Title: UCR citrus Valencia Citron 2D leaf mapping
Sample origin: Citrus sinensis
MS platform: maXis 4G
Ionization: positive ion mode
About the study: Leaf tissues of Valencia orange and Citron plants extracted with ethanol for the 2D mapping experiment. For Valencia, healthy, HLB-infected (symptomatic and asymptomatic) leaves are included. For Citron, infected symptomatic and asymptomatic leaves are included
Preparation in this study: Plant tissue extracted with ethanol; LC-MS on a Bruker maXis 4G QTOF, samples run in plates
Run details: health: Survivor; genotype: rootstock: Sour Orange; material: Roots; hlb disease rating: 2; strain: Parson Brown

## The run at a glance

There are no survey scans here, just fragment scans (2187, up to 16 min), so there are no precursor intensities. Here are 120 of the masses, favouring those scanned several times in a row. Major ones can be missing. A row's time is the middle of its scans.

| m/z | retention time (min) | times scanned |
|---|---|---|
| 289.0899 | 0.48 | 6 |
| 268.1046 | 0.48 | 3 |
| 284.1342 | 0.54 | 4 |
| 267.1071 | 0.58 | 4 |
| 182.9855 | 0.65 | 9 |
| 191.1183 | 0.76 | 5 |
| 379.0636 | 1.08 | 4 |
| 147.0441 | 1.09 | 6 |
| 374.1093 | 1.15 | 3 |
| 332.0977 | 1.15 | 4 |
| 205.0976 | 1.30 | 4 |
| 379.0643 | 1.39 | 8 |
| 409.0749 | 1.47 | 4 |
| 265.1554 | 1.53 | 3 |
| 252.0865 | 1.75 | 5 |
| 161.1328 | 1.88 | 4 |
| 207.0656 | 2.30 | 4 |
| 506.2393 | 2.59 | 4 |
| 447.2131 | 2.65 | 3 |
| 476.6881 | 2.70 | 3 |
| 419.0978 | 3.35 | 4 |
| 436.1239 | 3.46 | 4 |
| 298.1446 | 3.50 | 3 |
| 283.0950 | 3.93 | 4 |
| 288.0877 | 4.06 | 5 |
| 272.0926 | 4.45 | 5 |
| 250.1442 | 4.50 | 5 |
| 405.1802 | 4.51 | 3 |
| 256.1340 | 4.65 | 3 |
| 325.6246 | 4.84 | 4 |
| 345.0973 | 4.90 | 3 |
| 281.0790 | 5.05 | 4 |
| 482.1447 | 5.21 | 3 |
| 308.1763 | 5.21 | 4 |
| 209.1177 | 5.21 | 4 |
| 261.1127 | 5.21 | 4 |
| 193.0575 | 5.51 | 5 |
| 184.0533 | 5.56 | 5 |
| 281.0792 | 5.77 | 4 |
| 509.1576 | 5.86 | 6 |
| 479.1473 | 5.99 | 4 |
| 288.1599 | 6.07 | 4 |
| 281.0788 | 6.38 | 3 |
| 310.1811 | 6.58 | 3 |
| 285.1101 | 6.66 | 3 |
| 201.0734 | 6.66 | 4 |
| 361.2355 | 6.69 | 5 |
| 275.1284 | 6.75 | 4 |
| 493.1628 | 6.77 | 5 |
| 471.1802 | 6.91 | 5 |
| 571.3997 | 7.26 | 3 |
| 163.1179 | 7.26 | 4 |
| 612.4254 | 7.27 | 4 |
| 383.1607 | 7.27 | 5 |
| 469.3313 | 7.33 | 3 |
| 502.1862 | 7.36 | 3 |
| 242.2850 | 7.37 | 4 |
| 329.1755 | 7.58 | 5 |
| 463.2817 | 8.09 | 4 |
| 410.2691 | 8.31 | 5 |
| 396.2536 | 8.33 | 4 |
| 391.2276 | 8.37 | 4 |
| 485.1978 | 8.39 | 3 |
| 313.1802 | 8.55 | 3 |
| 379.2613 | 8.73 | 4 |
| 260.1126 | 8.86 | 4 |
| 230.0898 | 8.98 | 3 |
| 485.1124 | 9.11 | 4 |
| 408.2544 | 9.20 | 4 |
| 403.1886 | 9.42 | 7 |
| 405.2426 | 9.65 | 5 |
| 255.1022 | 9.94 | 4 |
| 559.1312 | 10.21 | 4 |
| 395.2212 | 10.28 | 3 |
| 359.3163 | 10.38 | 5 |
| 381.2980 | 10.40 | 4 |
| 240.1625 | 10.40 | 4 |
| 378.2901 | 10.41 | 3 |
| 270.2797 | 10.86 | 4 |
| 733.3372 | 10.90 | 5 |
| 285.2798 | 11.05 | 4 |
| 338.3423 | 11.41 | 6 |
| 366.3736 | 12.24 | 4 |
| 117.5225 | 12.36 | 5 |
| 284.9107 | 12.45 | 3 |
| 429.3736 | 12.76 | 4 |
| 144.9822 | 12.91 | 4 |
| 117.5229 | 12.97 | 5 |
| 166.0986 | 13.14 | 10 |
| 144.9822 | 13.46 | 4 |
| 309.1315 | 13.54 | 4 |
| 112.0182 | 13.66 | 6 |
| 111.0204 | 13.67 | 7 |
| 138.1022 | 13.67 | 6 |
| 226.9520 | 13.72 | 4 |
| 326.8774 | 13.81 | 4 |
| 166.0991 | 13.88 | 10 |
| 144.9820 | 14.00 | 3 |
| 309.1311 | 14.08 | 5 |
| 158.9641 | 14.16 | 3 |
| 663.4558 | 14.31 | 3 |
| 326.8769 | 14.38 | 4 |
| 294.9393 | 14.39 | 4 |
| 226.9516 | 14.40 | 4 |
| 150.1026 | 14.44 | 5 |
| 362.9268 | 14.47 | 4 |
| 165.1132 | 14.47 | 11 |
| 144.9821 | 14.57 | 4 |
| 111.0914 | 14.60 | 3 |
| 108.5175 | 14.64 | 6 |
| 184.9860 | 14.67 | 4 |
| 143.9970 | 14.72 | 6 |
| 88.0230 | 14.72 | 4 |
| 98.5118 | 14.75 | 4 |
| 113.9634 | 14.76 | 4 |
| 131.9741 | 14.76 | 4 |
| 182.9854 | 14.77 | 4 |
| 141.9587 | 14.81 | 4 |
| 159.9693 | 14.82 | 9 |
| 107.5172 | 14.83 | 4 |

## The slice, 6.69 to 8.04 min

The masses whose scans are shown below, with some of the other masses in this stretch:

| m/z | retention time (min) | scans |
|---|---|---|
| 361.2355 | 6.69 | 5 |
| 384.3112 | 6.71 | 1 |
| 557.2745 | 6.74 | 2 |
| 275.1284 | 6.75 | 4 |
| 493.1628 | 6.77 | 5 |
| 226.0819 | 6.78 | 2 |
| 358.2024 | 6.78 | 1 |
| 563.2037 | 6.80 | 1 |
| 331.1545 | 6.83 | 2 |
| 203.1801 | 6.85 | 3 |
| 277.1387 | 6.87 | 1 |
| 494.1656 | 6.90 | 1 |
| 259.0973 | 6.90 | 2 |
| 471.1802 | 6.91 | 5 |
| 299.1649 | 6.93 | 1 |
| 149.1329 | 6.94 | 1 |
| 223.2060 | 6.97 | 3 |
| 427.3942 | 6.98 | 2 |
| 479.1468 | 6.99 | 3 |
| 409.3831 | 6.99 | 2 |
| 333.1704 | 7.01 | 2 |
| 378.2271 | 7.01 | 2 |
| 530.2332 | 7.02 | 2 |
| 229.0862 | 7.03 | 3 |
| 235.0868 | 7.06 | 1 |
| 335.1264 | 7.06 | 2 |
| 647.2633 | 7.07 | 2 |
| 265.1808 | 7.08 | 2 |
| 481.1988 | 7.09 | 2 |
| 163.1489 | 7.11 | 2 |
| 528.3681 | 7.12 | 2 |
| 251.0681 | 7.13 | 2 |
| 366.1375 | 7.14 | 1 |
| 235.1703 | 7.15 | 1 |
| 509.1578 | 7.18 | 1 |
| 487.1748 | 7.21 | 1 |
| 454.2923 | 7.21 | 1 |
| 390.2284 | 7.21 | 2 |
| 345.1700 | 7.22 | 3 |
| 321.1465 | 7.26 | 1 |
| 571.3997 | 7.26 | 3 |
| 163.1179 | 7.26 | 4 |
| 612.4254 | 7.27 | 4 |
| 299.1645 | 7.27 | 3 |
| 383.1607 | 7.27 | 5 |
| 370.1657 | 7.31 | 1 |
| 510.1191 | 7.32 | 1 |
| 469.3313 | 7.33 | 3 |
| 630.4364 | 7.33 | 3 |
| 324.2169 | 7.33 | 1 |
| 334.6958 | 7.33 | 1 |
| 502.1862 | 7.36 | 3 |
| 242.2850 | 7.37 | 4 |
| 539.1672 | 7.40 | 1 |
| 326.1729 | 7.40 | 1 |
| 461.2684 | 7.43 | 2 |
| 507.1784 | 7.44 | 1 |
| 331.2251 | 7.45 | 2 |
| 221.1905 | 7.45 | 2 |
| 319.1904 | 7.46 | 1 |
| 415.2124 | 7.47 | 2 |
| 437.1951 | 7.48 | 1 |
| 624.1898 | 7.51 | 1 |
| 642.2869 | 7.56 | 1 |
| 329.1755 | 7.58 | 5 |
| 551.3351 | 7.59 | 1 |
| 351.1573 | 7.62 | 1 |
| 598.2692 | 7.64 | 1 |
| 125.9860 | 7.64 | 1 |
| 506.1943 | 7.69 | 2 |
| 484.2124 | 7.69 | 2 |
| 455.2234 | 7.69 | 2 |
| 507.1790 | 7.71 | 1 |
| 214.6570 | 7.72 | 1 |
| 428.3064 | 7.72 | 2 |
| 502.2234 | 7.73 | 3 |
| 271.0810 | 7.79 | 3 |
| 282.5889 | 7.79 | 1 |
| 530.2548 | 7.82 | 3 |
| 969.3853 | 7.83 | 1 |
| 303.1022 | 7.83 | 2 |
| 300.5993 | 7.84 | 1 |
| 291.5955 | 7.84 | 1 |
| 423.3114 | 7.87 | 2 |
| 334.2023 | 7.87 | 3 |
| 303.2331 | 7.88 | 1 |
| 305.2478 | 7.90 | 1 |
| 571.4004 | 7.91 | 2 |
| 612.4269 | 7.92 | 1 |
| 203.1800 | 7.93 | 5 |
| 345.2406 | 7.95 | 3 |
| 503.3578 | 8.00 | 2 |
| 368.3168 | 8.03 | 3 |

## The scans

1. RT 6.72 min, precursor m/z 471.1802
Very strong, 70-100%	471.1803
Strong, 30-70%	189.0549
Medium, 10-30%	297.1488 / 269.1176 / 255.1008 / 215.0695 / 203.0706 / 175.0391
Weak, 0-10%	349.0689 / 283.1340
C29H27O6+; most likely C29H26O6 as [M+H]+. No structure assigned. Estimated probability 0.93. Class: Coumarins and derivatives.
Peaks: 175.0391: C10H7O3+; 189.0549: C11H9O3+; 203.0706: C12H11O3+; 215.0695: C13H11O3+; 269.1176: C17H17O3+; 283.1340: C18H19O3+; 297.1488: C19H21O3+; 471.1803: precursor

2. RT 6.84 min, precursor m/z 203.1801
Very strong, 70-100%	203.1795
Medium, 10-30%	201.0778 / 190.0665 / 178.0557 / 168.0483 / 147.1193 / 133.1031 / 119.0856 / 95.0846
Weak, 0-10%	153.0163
Best ion formula, uncertain: C15H23+.

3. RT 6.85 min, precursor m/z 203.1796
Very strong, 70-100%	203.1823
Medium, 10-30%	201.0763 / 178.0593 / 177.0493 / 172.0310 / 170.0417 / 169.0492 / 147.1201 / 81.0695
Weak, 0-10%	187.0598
By mass alone: 81.0695 C6H9+. No confident formula. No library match.

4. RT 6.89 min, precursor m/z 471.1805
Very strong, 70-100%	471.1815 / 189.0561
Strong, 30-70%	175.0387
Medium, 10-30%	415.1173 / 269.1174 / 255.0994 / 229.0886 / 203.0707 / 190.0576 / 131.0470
Composition C29H27O6+; not identified further. This scan alone may not settle the call.

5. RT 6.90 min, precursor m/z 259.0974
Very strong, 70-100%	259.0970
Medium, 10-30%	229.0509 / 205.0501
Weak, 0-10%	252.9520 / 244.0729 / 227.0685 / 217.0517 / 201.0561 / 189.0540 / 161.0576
Composition C15H15O4+; not identified further. This scan alone may not settle the call.

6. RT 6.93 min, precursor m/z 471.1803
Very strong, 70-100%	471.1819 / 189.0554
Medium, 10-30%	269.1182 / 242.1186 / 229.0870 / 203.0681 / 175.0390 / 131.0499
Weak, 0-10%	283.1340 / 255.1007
C29H27O6+; most likely C29H26O6 as [M+H]+. No structure assigned. Estimated probability 0.89. Class: Coumarins and derivatives.
Peaks: 131.0499: C9H7O+; 175.0390: C10H7O3+; 189.0554: C11H9O3+; 229.0870: C14H13O3+; 269.1182: C17H17O3+; 283.1340: C18H19O3+; 471.1819: precursor

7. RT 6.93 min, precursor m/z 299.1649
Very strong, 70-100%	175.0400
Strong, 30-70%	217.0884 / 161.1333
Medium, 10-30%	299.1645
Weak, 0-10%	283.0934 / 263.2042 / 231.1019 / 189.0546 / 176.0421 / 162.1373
C19H23O3+; most likely C19H22O3 as [M+H]+. No structure assigned. Estimated probability 0.83.
Peaks: 161.1333: C12H17+; 175.0400: C10H7O3+; 189.0546: C11H9O3+; 231.1019: C14H15O3+ loss of C5H8; 299.1645: precursor

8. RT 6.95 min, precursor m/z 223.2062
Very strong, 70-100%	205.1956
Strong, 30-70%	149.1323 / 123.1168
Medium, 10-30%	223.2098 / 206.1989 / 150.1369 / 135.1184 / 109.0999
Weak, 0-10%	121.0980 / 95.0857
C15H27O+; most likely C15H26O as [M+H]+. No structure assigned. This scan alone may not settle the call. Estimated probability 0.90.
Peaks: 95.0857: C7H11+; 123.1168: C9H15+; 149.1323: C11H17+ loss of C4H10O; 205.1956: C15H25+ loss of H2O
Structure candidates for C15H26O [M+H]+, most likely first: Guaiol(-), CC1CCC(C(C)(C)O)CC2=C1CCC2C (0.31); Patchoulol, CC1CCC2(O)C(C)(C)C3CCC2(C)C1C3 (0.06); other (0.63)

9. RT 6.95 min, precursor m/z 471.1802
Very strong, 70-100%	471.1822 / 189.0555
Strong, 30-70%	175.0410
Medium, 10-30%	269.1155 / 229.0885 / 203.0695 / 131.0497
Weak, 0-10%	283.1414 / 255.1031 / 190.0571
C29H27O6+; most likely C29H26O6 as [M+H]+. No structure assigned. This scan alone may not settle the call. Estimated probability 0.87.
Peaks: 131.0497: C9H7O+; 189.0555: C11H9O3+; 471.1822: precursor

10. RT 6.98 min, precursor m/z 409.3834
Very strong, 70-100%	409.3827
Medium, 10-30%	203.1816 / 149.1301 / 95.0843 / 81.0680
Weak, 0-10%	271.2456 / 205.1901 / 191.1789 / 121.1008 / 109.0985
Composition C30H49+; not identified further. This scan alone may not settle the call.

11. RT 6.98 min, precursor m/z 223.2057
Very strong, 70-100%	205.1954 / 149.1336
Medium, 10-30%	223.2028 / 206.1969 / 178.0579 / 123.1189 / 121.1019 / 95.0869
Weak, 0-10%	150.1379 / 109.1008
Composition C15H27O+; not identified further. This scan alone may not settle the call. Estimated probability 0.98.
Peaks: 109.1008: C8H13+; 121.1019: C9H13+; 149.1336: C11H17+ loss of C4H10O; 205.1954: C15H25+ loss of H2O
Structure candidates for C15H26O [M+H]+, most likely first: Bisabolol, CC(C)=CCCC(C)(O)C1CC=C(C)CC1 (0.13); nerolidol, C=CC(C)(O)CCC=C(C)CCC=C(C)C (0.08); other (0.79)

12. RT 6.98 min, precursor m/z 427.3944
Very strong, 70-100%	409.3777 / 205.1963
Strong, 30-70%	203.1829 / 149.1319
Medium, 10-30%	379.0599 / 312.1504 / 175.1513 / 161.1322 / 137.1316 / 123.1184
Composition C30H51O+; not identified further. Some main peaks are unassigned, so the spectrum may be mixed.

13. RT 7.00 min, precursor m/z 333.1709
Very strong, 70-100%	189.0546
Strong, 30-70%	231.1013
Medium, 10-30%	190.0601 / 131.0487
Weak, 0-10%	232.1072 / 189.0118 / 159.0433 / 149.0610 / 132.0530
Best ion formula, uncertain: C19H25O5+. This ion alone may not settle the call. Estimated probability 0.73.
Peaks: 131.0487: C9H7O+; 189.0546: C11H9O3+; 231.1013: C14H15O3+

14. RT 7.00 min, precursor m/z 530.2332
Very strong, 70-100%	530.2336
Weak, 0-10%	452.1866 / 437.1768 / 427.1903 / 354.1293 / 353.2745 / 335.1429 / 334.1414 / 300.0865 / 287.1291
Mass differences fit C6H6 to 452.1866. Tentative formulas, best first: C27H36N3O6S+ 0.20. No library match.

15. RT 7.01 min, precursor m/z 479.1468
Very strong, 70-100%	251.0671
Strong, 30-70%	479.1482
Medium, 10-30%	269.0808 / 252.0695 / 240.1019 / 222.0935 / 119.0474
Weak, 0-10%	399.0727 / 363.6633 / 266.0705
Composition C28H24NaO6+; not identified further. This scan alone may not settle the call.

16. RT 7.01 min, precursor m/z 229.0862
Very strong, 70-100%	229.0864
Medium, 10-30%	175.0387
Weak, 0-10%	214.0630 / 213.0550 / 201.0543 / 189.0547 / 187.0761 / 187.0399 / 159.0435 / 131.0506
C14H13O3+; most likely C14H12O3 as [M+H]+. No structure assigned. Estimated probability 0.97.
Peaks: 159.0435: C10H7O2+ loss of C4H6O; 175.0387: C10H7O3+ loss of C4H6; 187.0399: C11H7O3+ loss of C3H6; 187.0761: C12H11O2+ loss of C2H2O; 189.0547: C11H9O3+ loss of C3H4; 201.0543: C12H9O3+ loss of C2H4; 213.0550: C13H9O3+ loss of CH4; 214.0630: C13H10O3+•; 229.0864: precursor
Structure candidates for C14H12O3 [M+H]+, most likely first: Seselin, CC1(C)C=Cc2c(ccc3ccc(=O)oc23)O1 (0.19); Xanthyletin, CC1(C)C=Cc2cc3ccc(=O)oc3cc2O1 (0.11); other (0.70)

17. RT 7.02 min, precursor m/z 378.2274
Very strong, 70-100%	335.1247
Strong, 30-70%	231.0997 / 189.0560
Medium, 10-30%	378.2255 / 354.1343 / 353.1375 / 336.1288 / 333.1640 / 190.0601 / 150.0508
Best ion formula, uncertain: C21H32NO5+. This scan alone may not settle the call. Some main peaks are unassigned, so the spectrum may be mixed.

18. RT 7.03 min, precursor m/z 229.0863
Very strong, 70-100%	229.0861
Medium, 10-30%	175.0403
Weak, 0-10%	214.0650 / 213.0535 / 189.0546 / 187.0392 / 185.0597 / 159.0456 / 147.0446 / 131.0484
Composition C14H13O3+; not identified further. This scan alone may not settle the call.

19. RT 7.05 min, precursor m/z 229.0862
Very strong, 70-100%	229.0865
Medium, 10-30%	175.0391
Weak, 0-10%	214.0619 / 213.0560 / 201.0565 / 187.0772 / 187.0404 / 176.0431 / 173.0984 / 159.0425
C14H13O3+; most likely C14H12O3 as [M+H]+. No structure assigned. Estimated probability 0.80. Class: Coumarins and derivatives. This scan alone may not settle the call.
Peaks: 175.0391: C10H7O3+ loss of C4H6; 214.0619: C13H10O3+•; 229.0865: precursor
Structure candidates for C14H12O3 [M+H]+, most likely first: Seselin, CC1(C)C=Cc2c(ccc3ccc(=O)oc23)O1 (0.08); angenomalin, C=C(C)C1Cc2c(ccc3ccc(=O)oc23)O1 (0.07); other (0.85)

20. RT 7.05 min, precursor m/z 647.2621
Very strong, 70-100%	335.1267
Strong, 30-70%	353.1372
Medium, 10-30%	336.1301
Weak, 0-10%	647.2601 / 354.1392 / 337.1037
Composition C38H40NaO8+; not identified further. Estimated probability 0.97.
Peaks: 335.1267: C19H20NaO4+; 353.1372: C19H22NaO5+; 647.2601: precursor

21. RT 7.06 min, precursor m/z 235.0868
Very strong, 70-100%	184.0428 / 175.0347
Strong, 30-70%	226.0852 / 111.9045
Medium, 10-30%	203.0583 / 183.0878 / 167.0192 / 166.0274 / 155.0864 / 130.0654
No confident formula. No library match.

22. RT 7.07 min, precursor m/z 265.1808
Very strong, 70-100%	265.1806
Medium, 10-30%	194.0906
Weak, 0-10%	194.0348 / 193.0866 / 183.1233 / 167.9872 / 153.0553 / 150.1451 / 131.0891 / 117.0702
Best ion formula, uncertain: C16H25O3+. This scan alone may not settle the call.

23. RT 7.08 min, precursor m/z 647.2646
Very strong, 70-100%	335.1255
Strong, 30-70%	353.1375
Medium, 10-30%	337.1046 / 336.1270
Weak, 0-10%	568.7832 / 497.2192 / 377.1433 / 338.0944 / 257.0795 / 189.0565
Composition C38H40NaO8+; not identified further. This scan alone may not settle the call. Estimated probability 0.95.
Peaks: 257.0795: C13H14NaO4+; 335.1255: C19H20NaO4+; 337.1046: C18H18NaO5+; 497.2192: C28H33O8+

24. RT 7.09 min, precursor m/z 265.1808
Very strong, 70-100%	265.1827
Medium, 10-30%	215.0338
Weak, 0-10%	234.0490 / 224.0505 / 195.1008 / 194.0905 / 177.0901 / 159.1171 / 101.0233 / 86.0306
By mass alone: 159.1171 C12H15+, 101.0233 C4H5O3+. No confident formula. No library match.

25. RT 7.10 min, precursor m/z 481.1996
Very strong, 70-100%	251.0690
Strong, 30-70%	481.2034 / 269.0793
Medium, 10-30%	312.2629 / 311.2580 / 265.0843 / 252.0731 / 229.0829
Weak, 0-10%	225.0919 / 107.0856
By mass alone: 107.0856 C8H11+. No confident formula. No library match.

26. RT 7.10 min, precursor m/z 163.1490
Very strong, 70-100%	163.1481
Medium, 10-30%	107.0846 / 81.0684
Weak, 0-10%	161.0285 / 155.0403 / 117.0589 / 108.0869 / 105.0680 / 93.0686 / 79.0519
Composition C12H19+; not identified further. This scan alone may not settle the call.

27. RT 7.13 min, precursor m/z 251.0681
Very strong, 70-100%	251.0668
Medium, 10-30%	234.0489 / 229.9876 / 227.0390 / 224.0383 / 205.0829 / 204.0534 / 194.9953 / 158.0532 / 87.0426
Composition C14H12NaO3+; not identified further. This ion alone may not settle the call. Some main peaks are unassigned, so the spectrum may be mixed.

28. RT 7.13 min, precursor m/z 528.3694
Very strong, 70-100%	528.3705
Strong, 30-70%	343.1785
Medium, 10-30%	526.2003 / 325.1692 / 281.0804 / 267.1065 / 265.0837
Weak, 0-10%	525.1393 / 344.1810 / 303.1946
Best ion formula, uncertain: C32H50NO5+.

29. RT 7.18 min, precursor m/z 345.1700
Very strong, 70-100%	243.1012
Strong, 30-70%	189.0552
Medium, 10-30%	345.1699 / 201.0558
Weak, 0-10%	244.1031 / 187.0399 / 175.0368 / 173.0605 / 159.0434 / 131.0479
C20H25O5+; most likely C20H24O5 as [M+H]+. No structure assigned. Estimated probability 0.97. Class: Coumarins and derivatives.
Peaks: 159.0434: C10H7O2+; 173.0605: C11H9O2+; 187.0399: C11H7O3+; 189.0552: C11H9O3+; 243.1012: C15H15O3+; 345.1699: precursor

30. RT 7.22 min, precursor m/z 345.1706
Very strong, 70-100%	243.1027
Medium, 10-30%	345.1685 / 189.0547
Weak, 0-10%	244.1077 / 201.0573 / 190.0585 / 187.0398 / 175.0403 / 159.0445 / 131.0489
C20H25O5+; most likely C20H24O5 as [M+H]+. No structure assigned. Estimated probability 0.96. Class: Coumarins and derivatives.
Peaks: 131.0489: C9H7O+; 187.0398: C11H7O3+; 189.0547: C11H9O3+; 243.1027: C15H15O3+; 345.1685: precursor

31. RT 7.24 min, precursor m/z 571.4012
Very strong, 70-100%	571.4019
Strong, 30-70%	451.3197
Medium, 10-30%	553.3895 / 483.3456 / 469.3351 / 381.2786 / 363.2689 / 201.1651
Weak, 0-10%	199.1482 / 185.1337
Composition C35H55O6+; not identified further. Estimated probability 0.99.
Peaks: 185.1337: C14H17+; 199.1482: C15H19+; 363.2689: C26H35O+; 381.2786: C26H37O2+; 451.3197: C30H43O3+; 483.3456: C31H47O4+ loss of C4H8O2; 553.3895: C35H53O5+ loss of H2O; 571.4019: precursor

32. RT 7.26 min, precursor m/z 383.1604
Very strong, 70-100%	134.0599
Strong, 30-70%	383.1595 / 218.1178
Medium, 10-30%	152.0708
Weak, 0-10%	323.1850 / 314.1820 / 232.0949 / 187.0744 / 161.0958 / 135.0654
C21H23N2O5+; most likely C21H22N2O5 as [M+H]+. No structure assigned. Estimated probability 0.92.
Peaks: 134.0599: C8H8NO+; 152.0708: C8H10NO2+; 161.0958: C11H13O+; 218.1178: C13H16NO2+; 383.1595: precursor

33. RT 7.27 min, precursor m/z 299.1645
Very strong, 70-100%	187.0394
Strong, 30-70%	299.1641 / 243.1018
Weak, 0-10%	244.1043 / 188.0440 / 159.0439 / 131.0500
C19H23O3+; most likely C19H22O3 as [M+H]+. No structure assigned. Estimated probability 0.95.
Peaks: 131.0500: C9H7O+; 159.0439: C10H7O2+; 187.0394: C11H7O3+; 243.1018: C15H15O3+ loss of C4H8; 299.1641: precursor
Structure candidates for C19H22O3 [M+H]+, most likely first: 7-hydroxy-6,8-bis(3-methylbut-2-enyl)chromen-2-one, CC(C)=CCc1cc2ccc(=O)oc2c(CC=C(C)C)c1O (0.15); other (0.85)

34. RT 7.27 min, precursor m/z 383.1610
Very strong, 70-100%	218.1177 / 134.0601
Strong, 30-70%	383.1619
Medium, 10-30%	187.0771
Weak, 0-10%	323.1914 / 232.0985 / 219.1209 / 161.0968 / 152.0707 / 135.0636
C21H23N2O5+; most likely C21H22N2O5 as [M+H]+. No structure assigned. Estimated probability 0.92.
Peaks: 134.0601: C8H8NO+; 152.0707: C8H10NO2+; 161.0968: C11H13O+; 218.1177: C13H16NO2+; 383.1619: precursor

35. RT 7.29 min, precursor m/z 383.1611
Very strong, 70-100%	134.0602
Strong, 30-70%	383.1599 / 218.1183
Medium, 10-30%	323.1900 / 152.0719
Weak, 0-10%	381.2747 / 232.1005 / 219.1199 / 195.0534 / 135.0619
C21H23N2O5+; most likely C21H22N2O5 as [M+H]+. No structure assigned. Estimated probability 0.90.
Peaks: 134.0602: C8H8NO+; 218.1183: C13H16NO2+; 383.1599: precursor

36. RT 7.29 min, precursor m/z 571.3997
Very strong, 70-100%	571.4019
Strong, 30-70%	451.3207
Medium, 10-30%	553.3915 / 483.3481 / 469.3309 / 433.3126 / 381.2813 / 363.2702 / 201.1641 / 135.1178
Composition C35H55O6+; not identified further. Estimated probability 0.99.
Peaks: 135.1178: C10H15+; 201.1641: C15H21+; 451.3207: C30H43O3+; 469.3309: C30H45O4+; 483.3481: C31H47O4+ loss of C4H8O2; 553.3915: C35H53O5+ loss of H2O; 571.4019: precursor

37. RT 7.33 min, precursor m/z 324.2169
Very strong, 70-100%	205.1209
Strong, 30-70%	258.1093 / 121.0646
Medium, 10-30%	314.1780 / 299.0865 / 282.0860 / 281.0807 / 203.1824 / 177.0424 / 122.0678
Best ion formula, uncertain: C18H30NO4+. Some main peaks are unassigned, so the spectrum may be mixed.

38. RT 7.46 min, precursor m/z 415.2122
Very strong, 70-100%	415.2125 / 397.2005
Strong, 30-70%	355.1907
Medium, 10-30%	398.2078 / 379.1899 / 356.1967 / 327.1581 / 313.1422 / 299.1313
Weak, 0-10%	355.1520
C24H31O6+; most likely C24H30O6 as [M+H]+. No structure assigned. Estimated probability 0.97.
Peaks: 355.1907: C22H27O4+ loss of C2H4O2; 379.1899: C24H27O4+ loss of 2 H2O; 397.2005: C24H29O5+ loss of H2O; 398.2078: C24H30O5+•; 415.2125: precursor

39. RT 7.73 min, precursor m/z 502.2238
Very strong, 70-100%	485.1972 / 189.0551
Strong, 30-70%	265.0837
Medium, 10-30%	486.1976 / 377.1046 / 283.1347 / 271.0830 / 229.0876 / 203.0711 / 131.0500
C30H32NO6+; most likely C30H28O6 as [M+NH4]+. No structure assigned. Estimated probability 0.99. Class: Coumarins and derivatives.
Peaks: 131.0500: C9H7O+; 189.0551: C11H9O3+; 203.0711: C12H11O3+; 485.1972: C30H29O6+ loss of NH3

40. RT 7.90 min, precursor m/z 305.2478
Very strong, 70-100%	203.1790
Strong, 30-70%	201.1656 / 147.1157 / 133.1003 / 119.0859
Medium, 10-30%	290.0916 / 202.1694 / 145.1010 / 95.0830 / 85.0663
Best ion formula, uncertain: C20H33O2+. This scan alone may not settle the call.

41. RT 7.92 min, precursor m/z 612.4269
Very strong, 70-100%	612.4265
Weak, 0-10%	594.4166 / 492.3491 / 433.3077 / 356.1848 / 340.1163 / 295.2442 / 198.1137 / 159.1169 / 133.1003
Composition C37H58NO6+; not identified further. Estimated probability 0.91.
Peaks: 133.1003: C10H13+; 159.1169: C12H15+; 356.1848: C21H26NO4+; 492.3491: C32H46NO3+; 594.4166: C37H56NO5+ loss of H2O; 612.4265: precursor

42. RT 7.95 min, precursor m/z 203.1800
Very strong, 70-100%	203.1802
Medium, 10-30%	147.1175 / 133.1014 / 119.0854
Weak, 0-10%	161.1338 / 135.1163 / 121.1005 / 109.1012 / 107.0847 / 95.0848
Composition C15H23+; not identified further. Estimated probability 1.00.
Peaks: 95.0848: C7H11+; 107.0847: C8H11+ loss of C7H12; 109.1012: C8H13+ loss of C7H10; 119.0854: C9H11+ loss of C6H12; 121.1005: C9H13+ loss of C6H10; 133.1014: C10H13+ loss of C5H10; 135.1163: C10H15+ loss of C5H8; 147.1175: C11H15+ loss of C4H8; 203.1802: precursor

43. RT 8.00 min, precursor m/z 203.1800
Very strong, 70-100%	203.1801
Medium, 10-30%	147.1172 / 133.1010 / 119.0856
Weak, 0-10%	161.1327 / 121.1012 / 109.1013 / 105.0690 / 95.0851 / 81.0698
Composition C15H23+; not identified further. Estimated probability 1.00.
Peaks: 81.0698: C6H9+; 95.0851: C7H11+; 105.0690: C8H9+ loss of C7H14; 109.1013: C8H13+ loss of C7H10; 119.0856: C9H11+ loss of C6H12; 121.1012: C9H13+ loss of C6H10; 133.1010: C10H13+ loss of C5H10; 147.1172: C11H15+ loss of C4H8; 161.1327: C12H17+ loss of C3H6; 203.1801: precursor

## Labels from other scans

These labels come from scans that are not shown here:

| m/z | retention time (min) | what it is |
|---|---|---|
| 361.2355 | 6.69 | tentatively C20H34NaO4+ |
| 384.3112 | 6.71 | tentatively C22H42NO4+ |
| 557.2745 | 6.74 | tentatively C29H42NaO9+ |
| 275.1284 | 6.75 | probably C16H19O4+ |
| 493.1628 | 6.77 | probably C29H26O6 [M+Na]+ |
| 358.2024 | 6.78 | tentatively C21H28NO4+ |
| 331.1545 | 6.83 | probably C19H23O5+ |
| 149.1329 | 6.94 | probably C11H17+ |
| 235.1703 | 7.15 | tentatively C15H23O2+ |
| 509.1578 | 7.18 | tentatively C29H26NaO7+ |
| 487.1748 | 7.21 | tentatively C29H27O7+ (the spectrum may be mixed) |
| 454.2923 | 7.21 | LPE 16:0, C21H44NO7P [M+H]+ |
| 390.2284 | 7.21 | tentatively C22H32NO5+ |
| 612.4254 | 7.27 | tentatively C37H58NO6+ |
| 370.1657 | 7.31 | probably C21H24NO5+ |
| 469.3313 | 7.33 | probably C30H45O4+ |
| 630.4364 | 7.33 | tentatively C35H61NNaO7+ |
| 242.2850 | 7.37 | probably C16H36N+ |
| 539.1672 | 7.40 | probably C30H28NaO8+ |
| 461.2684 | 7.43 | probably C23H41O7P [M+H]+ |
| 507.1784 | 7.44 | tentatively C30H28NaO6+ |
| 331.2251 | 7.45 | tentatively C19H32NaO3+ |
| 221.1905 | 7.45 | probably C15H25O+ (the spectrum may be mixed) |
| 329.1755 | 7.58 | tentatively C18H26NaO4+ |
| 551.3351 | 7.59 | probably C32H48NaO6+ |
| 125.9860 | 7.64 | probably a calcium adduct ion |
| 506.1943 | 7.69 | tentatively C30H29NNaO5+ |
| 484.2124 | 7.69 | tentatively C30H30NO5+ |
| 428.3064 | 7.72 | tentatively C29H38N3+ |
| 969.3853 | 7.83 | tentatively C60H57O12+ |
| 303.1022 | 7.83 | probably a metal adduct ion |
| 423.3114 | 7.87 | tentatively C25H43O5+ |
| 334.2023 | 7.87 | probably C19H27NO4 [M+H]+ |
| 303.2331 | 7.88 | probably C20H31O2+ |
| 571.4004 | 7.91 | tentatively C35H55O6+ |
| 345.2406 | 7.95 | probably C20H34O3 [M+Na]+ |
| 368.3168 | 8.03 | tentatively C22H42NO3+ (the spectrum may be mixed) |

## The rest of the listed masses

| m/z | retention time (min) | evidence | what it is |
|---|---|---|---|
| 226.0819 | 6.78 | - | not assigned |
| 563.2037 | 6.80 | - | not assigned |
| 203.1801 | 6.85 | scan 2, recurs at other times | tentatively C15H23+ (perhaps background, or a peak's tail) |
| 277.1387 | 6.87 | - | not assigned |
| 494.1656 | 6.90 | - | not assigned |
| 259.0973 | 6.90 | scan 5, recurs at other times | probably C15H15O4+ (perhaps background, or a peak's tail) |
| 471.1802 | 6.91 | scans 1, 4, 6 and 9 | probably C29H26O6 [M+H]+ |
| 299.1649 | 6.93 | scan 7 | probably C19H22O3 [M+H]+ |
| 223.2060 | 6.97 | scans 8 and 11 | probably C15H26O [M+H]+ |
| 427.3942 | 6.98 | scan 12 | probably C30H51O+ (the spectrum may be mixed) |
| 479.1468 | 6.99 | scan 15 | probably C28H24NaO6+ |
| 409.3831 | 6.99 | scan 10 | probably C30H49+ |
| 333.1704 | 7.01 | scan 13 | tentatively C19H25O5+ |
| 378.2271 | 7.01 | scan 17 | tentatively C21H32NO5+ (the spectrum may be mixed) |
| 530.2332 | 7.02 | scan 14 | not assigned |
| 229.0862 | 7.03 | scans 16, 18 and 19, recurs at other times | probably C14H12O3 [M+H]+ (perhaps background, or a peak's tail) |
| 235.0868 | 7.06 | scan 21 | not assigned |
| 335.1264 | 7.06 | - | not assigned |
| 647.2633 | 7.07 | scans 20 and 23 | C38H40NaO8+ |
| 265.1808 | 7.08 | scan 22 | tentatively C16H25O3+ |
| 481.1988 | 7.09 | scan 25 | not assigned |
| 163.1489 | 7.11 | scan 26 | probably C12H19+ |
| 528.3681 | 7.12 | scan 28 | tentatively C32H50NO5+ |
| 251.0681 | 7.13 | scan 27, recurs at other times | probably C14H12NaO3+ (the spectrum may be mixed) (perhaps background, or a peak's tail) |
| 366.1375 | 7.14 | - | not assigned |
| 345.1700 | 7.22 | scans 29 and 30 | probably C20H24O5 [M+H]+ |
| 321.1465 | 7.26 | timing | probably [M+Na]+ of the molecule that gives 299.1645 (C19H22O3) |
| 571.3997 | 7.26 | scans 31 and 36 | C35H55O6+ |
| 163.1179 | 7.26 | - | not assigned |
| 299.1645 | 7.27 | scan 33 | probably C19H22O3 [M+H]+ |
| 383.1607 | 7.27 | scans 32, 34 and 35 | probably C21H22N2O5 [M+H]+ |
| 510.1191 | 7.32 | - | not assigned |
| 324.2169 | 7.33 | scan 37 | tentatively C18H30NO4+ (the spectrum may be mixed) |
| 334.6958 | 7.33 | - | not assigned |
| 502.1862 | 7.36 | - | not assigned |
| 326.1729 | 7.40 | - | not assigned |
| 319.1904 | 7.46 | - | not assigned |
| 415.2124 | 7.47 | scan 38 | probably C24H30O6 [M+H]+ |
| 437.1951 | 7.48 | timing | probably [M+Na]+ of the molecule that gives 415.2124 (C24H30O6) |
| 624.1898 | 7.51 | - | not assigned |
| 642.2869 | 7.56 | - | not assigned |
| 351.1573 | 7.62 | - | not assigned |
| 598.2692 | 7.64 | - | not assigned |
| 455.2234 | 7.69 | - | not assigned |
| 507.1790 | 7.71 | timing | probably [M+Na]+ of the molecule that gives 502.2234 (C30H28O6) |
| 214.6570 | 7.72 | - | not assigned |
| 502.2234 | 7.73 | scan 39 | probably C30H28O6 [M+NH4]+ |
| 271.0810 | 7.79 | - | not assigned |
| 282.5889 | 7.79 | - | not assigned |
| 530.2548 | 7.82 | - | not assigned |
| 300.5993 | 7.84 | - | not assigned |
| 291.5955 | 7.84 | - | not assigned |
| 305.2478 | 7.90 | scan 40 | tentatively C20H33O2+ |
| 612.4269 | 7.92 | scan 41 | C37H58NO6+ |
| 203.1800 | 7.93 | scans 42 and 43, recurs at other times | C15H23+ (perhaps background, or a peak's tail) |
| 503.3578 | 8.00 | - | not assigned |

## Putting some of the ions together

- At 7.27 min, 2 masses probably come from one molecule, C19H22O3: 299.1645 [M+H]+ and 321.1465 [M+Na]+.
- At 7.47 min, 2 masses probably come from one molecule, C24H30O6: 415.2124 [M+H]+ and 437.1951 [M+Na]+.
- At 7.73 min, 2 masses probably come from one molecule, C30H28O6: 502.2234 [M+NH4]+ and 507.1790 [M+Na]+.